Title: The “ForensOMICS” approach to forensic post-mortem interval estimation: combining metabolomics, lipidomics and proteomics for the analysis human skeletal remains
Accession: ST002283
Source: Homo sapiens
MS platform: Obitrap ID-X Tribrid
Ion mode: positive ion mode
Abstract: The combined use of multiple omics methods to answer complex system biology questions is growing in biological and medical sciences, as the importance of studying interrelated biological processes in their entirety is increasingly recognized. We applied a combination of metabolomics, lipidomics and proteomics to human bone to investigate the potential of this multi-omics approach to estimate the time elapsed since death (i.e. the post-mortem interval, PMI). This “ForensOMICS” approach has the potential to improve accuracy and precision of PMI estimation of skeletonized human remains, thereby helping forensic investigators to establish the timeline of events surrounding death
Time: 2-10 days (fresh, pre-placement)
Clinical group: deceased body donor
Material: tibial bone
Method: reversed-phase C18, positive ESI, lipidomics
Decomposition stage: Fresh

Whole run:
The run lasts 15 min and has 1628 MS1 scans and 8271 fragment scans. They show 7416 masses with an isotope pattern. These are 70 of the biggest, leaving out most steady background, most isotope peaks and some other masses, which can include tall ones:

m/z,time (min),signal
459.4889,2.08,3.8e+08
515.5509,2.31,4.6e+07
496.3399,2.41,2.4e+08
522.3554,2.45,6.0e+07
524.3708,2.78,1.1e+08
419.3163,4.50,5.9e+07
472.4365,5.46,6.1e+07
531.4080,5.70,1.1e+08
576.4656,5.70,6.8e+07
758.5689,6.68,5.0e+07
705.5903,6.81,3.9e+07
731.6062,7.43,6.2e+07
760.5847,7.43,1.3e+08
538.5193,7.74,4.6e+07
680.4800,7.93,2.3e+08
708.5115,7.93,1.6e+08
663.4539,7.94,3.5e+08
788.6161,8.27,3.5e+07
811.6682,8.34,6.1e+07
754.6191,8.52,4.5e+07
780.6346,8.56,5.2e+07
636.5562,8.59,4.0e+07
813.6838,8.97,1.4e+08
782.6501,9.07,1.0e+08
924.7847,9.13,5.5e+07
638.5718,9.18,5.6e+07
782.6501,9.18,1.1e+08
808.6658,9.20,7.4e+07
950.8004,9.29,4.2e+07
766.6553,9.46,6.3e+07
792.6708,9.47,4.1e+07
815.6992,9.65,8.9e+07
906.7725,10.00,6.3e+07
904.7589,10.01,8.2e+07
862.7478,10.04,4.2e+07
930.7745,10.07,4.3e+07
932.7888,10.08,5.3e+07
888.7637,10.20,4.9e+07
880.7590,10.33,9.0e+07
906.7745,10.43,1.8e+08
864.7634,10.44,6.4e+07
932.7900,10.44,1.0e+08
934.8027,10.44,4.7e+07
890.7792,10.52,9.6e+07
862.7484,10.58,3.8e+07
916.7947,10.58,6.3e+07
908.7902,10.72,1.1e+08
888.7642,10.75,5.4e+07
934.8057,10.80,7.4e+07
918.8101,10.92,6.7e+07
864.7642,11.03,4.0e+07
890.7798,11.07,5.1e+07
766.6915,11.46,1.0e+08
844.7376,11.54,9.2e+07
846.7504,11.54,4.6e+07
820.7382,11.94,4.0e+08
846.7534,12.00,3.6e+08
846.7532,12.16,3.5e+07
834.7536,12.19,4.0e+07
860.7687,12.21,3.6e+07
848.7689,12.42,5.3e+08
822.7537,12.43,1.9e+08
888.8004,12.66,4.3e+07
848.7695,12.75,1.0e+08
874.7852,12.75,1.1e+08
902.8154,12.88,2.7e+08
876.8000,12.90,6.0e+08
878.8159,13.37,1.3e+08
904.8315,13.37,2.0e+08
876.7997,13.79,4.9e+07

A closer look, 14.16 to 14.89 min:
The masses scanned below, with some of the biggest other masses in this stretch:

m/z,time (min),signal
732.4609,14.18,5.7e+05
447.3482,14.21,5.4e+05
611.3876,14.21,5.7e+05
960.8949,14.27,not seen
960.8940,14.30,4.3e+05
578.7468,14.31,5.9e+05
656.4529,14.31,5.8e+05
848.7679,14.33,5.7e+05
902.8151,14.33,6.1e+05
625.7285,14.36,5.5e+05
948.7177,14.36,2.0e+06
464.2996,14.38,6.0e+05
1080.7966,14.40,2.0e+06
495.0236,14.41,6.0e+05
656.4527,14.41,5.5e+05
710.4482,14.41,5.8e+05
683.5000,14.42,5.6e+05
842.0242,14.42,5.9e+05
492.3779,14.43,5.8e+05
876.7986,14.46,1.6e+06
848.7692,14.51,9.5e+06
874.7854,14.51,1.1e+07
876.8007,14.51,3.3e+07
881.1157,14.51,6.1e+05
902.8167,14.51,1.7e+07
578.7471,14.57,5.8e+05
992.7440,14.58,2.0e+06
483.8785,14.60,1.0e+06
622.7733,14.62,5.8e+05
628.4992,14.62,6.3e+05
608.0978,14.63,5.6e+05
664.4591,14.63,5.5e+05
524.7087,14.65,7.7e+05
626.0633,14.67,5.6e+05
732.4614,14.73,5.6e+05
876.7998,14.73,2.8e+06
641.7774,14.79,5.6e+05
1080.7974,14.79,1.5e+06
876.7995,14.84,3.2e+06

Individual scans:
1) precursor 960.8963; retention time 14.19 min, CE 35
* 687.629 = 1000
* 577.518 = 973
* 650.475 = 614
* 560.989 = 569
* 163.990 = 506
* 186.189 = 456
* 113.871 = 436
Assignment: Best ion formula, uncertain: C61H118NO6+.

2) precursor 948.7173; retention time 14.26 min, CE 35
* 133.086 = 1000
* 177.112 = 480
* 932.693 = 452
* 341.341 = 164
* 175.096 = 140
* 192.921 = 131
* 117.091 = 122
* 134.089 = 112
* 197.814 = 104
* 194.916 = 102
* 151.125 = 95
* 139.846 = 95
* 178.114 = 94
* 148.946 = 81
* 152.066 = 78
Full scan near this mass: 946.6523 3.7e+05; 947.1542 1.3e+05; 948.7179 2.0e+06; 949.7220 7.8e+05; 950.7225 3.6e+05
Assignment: Tentatively CCCCCCCCCCCCCCCCCCOCCOCCOCCOCCOCCOCCOCCOCCOCCOCCOCCOCCOCCOCCOCCO or a related isomer (C48H98O16, [M+NH4]+).
Possible structures for C48H98O16 [M+NH4]+ (probability):
- CCCCCCCCCCCCCCCCCCOCCOCCOCCOCCOCCOCCOCCOCCOCCOCCOCCOCCOCCOCCOCCO, p=33%
- other, p=67%
Peak assignments:
- 341.341 C22H45O2+
- 175.096 C8H15O4+
- 117.091 C6H13O2+

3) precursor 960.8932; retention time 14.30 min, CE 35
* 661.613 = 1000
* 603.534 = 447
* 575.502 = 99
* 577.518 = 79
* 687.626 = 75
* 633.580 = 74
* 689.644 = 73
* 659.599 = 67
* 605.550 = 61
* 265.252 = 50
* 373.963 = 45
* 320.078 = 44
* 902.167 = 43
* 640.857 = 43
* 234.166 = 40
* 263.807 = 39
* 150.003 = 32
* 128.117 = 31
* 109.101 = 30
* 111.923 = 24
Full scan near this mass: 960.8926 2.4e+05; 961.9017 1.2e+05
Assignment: [M+NH4]+ of TG 58:2, C61H114O6 (rule-based lipid annotation).
Peak assignments:
- 689.644 C45H85O4+
- 687.626 C45H83O4+
- 661.613 C43H81O4+
- 633.580 C41H77O4+
- 605.550 C39H73O4+
- 603.534 C39H71O4+
- 577.518 C37H69O4+
- 575.502 C37H67O4+
- 265.252 C18H33O+

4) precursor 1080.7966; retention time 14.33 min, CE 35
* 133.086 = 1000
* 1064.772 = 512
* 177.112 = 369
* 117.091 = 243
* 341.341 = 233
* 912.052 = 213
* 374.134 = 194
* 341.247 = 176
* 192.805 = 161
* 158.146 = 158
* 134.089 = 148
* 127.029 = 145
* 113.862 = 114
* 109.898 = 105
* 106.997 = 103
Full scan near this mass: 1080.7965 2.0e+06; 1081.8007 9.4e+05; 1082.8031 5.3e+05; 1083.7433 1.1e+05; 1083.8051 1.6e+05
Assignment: Tentatively CCCCCCCCCCCCCCCCCCOCCOCCOCCOCCOCCOCCOCCOCCOCCOCCOCCOCCOCCOCCOCCOCCOCCOCCO or a related isomer (C54H110O19, [M+NH4]+).
Possible structures for C54H110O19 [M+NH4]+ (probability):
- CCCCCCCCCCCCCCCCCCOCCOCCOCCOCCOCCOCCOCCOCCOCCOCCOCCOCCOCCOCCOCCOCCOCCOCCO, p=30%
- other, p=70%
Peak assignments:
- 374.134 C20H22O7+•
- 341.341 C22H45O2+
- 341.247 C23H33O2+
- 117.091 C6H13O2+
- 106.997 C2H3O5+

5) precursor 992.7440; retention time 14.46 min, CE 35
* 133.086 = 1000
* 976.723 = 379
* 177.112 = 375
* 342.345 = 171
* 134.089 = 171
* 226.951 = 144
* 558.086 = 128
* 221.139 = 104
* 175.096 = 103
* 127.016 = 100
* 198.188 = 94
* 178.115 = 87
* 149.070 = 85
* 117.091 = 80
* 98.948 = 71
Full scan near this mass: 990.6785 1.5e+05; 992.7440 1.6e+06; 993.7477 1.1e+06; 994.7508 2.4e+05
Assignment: Small ions: 117.091 C6H13O2+.

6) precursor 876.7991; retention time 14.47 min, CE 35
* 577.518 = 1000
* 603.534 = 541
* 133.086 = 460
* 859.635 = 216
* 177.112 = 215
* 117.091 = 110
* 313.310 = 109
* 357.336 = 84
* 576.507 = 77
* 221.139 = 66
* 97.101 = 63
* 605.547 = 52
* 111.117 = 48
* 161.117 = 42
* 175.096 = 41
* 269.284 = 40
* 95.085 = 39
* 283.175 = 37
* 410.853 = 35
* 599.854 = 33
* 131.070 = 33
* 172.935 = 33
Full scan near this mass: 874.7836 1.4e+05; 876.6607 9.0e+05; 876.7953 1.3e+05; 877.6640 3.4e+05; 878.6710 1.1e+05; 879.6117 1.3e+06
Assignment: Best ion formula, uncertain: C55H106NO6+. The spectrum may be mixed.
Peak assignments:
- 605.547 C39H73O4+
- 603.534 C39H71O4+
- 577.518 C37H69O4+
- 357.336 C22H45O3+
- 313.310 C20H41O2+
- 175.096 C8H15O4+
- 161.117 C8H17O3+
- 117.091 C6H13O2+
- 111.117 C8H15+
- 97.101 C7H13+

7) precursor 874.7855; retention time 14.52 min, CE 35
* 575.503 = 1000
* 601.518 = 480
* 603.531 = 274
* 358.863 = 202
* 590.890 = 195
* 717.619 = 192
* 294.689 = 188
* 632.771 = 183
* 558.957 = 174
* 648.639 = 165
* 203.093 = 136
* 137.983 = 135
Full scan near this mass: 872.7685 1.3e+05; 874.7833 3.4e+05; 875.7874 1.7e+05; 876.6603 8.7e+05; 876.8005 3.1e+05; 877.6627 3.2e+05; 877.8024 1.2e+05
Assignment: triacylglycerol; TG 52:3; C55H100O6; [M+NH4]+.
Peak assignments:
- 603.531 C39H71O4+
- 601.518 C39H69O4+
- 575.503 C37H67O4+

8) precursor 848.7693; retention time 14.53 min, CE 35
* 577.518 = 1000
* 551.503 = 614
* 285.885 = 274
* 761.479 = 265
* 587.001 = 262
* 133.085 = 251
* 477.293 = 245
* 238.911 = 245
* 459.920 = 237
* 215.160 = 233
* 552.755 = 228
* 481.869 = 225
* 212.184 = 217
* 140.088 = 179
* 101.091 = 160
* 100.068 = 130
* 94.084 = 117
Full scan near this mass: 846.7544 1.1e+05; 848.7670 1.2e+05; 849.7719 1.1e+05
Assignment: Best ion formula, uncertain: C53H102NO6+.

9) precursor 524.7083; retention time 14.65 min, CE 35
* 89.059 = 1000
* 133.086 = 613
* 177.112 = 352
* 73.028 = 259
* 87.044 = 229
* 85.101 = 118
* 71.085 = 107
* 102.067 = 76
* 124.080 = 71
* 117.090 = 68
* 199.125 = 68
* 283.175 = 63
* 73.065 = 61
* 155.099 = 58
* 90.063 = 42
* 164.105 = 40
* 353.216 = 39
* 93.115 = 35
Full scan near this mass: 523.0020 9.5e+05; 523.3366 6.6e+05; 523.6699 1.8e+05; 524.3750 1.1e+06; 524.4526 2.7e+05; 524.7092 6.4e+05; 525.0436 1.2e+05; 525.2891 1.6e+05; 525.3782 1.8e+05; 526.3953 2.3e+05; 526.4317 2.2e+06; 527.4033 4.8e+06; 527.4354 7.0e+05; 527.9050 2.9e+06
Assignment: Small ions: 89.059 C4H9O2+, 87.044 C4H7O2+, 85.101 C6H13+, 73.065 C4H9O+, 73.028 C3H5O2+, 71.085 C5H11+. The spectrum may be mixed.

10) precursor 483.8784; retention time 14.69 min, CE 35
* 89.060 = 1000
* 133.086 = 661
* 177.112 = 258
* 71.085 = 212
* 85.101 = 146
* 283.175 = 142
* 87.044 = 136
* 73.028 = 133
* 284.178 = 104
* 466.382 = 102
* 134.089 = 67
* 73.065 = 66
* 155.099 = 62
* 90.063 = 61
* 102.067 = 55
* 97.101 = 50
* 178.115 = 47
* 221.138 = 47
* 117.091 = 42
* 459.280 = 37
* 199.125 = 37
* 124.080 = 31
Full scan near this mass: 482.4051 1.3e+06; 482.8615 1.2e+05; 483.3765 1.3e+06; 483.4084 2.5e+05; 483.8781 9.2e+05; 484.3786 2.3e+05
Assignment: Small ions: 97.101 C7H13+, 89.060 C4H9O2+, 87.044 C4H7O2+, 85.101 C6H13+, 73.065 C4H9O+, 73.028 C3H5O2+, 71.085 C5H11+. The spectrum may be mixed.

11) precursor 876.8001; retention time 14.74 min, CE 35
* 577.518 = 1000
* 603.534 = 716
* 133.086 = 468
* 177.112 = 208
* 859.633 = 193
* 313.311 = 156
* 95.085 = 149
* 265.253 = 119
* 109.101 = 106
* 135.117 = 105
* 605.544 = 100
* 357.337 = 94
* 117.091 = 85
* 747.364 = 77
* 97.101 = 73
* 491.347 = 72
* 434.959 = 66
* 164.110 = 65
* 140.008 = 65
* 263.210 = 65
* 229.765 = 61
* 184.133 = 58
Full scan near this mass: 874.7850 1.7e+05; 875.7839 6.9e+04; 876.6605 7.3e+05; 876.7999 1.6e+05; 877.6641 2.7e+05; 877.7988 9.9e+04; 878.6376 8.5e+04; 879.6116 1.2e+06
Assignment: Ion C55H106NO6+, likely [M+NH4]+ of C55H102O6; structure open. Likely class: Glycerolipids. A better scan would help confirm this. The spectrum may be mixed.
Peak assignments:
- 603.534 C39H71O4+
- 577.518 C37H69O4+
- 313.311 C20H41O2+
- 265.253 C18H33O+
- 184.133 C10H18NO2+
- 135.117 C10H15+
- 117.091 C6H13O2+
- 109.101 C8H13+
- 97.101 C7H13+
- 95.085 C7H11+

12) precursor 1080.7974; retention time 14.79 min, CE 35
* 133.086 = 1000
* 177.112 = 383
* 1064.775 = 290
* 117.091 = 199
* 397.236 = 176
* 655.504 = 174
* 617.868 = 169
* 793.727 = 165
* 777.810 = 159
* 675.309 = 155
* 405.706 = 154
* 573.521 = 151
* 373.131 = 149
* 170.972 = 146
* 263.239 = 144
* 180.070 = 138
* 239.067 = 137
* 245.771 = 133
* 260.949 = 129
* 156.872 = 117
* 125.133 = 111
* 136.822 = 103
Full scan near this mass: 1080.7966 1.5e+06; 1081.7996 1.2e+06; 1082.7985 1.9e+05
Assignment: Best ion formula, uncertain: C54H114NO19+. A better scan would help confirm this.

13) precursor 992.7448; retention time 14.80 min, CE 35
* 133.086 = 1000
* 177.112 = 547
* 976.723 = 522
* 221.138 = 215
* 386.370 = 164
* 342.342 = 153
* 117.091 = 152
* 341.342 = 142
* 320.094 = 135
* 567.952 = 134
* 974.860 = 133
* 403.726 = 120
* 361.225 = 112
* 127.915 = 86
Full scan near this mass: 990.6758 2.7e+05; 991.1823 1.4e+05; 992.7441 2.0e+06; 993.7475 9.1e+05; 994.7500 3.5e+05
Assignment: Tentatively CCCCCCCCCCCCCCCCCCOCCOCCOCCOCCOCCOCCOCCOCCOCCOCCOCCOCCOCCOCCOCCOCCO or a related isomer (C50H102O17, [M+NH4]+). Likely class: Organooxygen compounds.
Possible structures for C50H102O17 [M+NH4]+ (probability):
- CCCCCCCCCCCCCCCCCCOCCOCCOCCOCCOCCOCCOCCOCCOCCOCCOCCOCCOCCOCCOCCOCCO, p=26%
- CC(C)CCCCCCCCCCCCCCCOCCOCCOCCOCCOCCOCCOCCOCCOCCOCCOCCOCCOCCOCCOCCOCCO, p=5%
- CCCCCCCCCCCCCCCCCCCOCC(CO)OCCOCCOCCOCCOCCOCCOCCOCCOCCOCCOCCOCCOCCOCCO (in silico), p=3%
- other, p=66%
Peak assignments:
- 361.225 C21H31NO4+•
- 221.138 C10H21O5+
- 117.091 C6H13O2+

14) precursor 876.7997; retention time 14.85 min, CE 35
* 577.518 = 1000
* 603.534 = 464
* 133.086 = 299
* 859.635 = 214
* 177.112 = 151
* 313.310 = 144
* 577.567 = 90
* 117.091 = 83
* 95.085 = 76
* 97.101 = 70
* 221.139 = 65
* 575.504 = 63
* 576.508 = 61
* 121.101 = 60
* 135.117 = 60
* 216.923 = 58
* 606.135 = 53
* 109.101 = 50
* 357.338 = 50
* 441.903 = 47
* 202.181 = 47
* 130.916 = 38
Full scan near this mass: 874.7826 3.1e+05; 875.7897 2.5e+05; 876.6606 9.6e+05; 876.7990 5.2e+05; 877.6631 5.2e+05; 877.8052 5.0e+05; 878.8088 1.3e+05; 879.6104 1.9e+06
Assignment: Ion C55H106NO6+, likely [M+NH4]+ of C55H102O6; structure open. Likely class: Glycerolipids. A better scan would help confirm this. The spectrum may be mixed.
Peak assignments:
- 603.534 C39H71O4+
- 577.518 C37H69O4+
- 575.504 C37H67O4+
- 313.310 C20H41O2+
- 135.117 C10H15+
- 121.101 C9H13+
- 117.091 C6H13O2+
- 109.101 C8H13+
- 97.101 C7H13+
- 95.085 C7H11+

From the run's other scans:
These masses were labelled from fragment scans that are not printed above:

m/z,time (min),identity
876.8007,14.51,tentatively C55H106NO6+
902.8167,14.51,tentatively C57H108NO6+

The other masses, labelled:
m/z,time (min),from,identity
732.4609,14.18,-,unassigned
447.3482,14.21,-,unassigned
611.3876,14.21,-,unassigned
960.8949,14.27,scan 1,"tentatively C61H118NO6+ (not in the survey scan, so doubtful)"
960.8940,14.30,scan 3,"TG 58:2, C61H114O6 [M+NH4]+"
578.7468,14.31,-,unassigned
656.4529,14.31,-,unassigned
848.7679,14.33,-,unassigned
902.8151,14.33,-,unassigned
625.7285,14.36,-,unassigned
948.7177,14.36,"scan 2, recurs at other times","tentatively CCCCCCCCCCCCCCCCCCOCCOCCOCCOCCOCCOCCOCCOCCOCCOCCOCCOCCOCCOCCOCCO or an isomer, C48H98O16 [M+NH4]+, usually a lab contaminant (perhaps background, or a peak's tail)"
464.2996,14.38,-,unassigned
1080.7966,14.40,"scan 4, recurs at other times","tentatively CCCCCCCCCCCCCCCCCCOCCOCCOCCOCCOCCOCCOCCOCCOCCOCCOCCOCCOCCOCCOCCOCCOCCOCCO or an isomer, C54H110O19 [M+NH4]+, usually a lab contaminant (perhaps background, or a peak's tail)"
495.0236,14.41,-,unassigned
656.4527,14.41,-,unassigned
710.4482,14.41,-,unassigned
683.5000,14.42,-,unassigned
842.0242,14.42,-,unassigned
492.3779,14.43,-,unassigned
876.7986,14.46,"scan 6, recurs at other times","tentatively C55H106NO6+ (the spectrum may be mixed) (perhaps background, or a peak's tail)"
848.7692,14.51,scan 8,tentatively C53H102NO6+
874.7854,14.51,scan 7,"TG 52:3, C55H100O6 [M+NH4]+"
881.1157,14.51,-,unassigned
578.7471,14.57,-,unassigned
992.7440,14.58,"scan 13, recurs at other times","tentatively CCCCCCCCCCCCCCCCCCOCCOCCOCCOCCOCCOCCOCCOCCOCCOCCOCCOCCOCCOCCOCCOCCO or an isomer, C50H102O17 [M+NH4]+, usually a lab contaminant (perhaps background, or a peak's tail)"
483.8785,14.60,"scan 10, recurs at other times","unassigned (perhaps background, or a peak's tail)"
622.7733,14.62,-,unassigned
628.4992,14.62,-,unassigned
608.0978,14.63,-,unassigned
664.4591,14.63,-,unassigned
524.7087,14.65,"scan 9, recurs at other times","unassigned (perhaps background, or a peak's tail)"
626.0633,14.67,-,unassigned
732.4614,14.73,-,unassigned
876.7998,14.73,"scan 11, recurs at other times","probably C55H102O6 [M+NH4]+ (the spectrum may be mixed) (perhaps background, or a peak's tail)"
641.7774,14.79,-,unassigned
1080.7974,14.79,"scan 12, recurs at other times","tentatively C54H114NO19+ (perhaps background, or a peak's tail)"
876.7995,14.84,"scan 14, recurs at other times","probably C55H102O6 [M+NH4]+ (the spectrum may be mixed) (perhaps background, or a peak's tail)"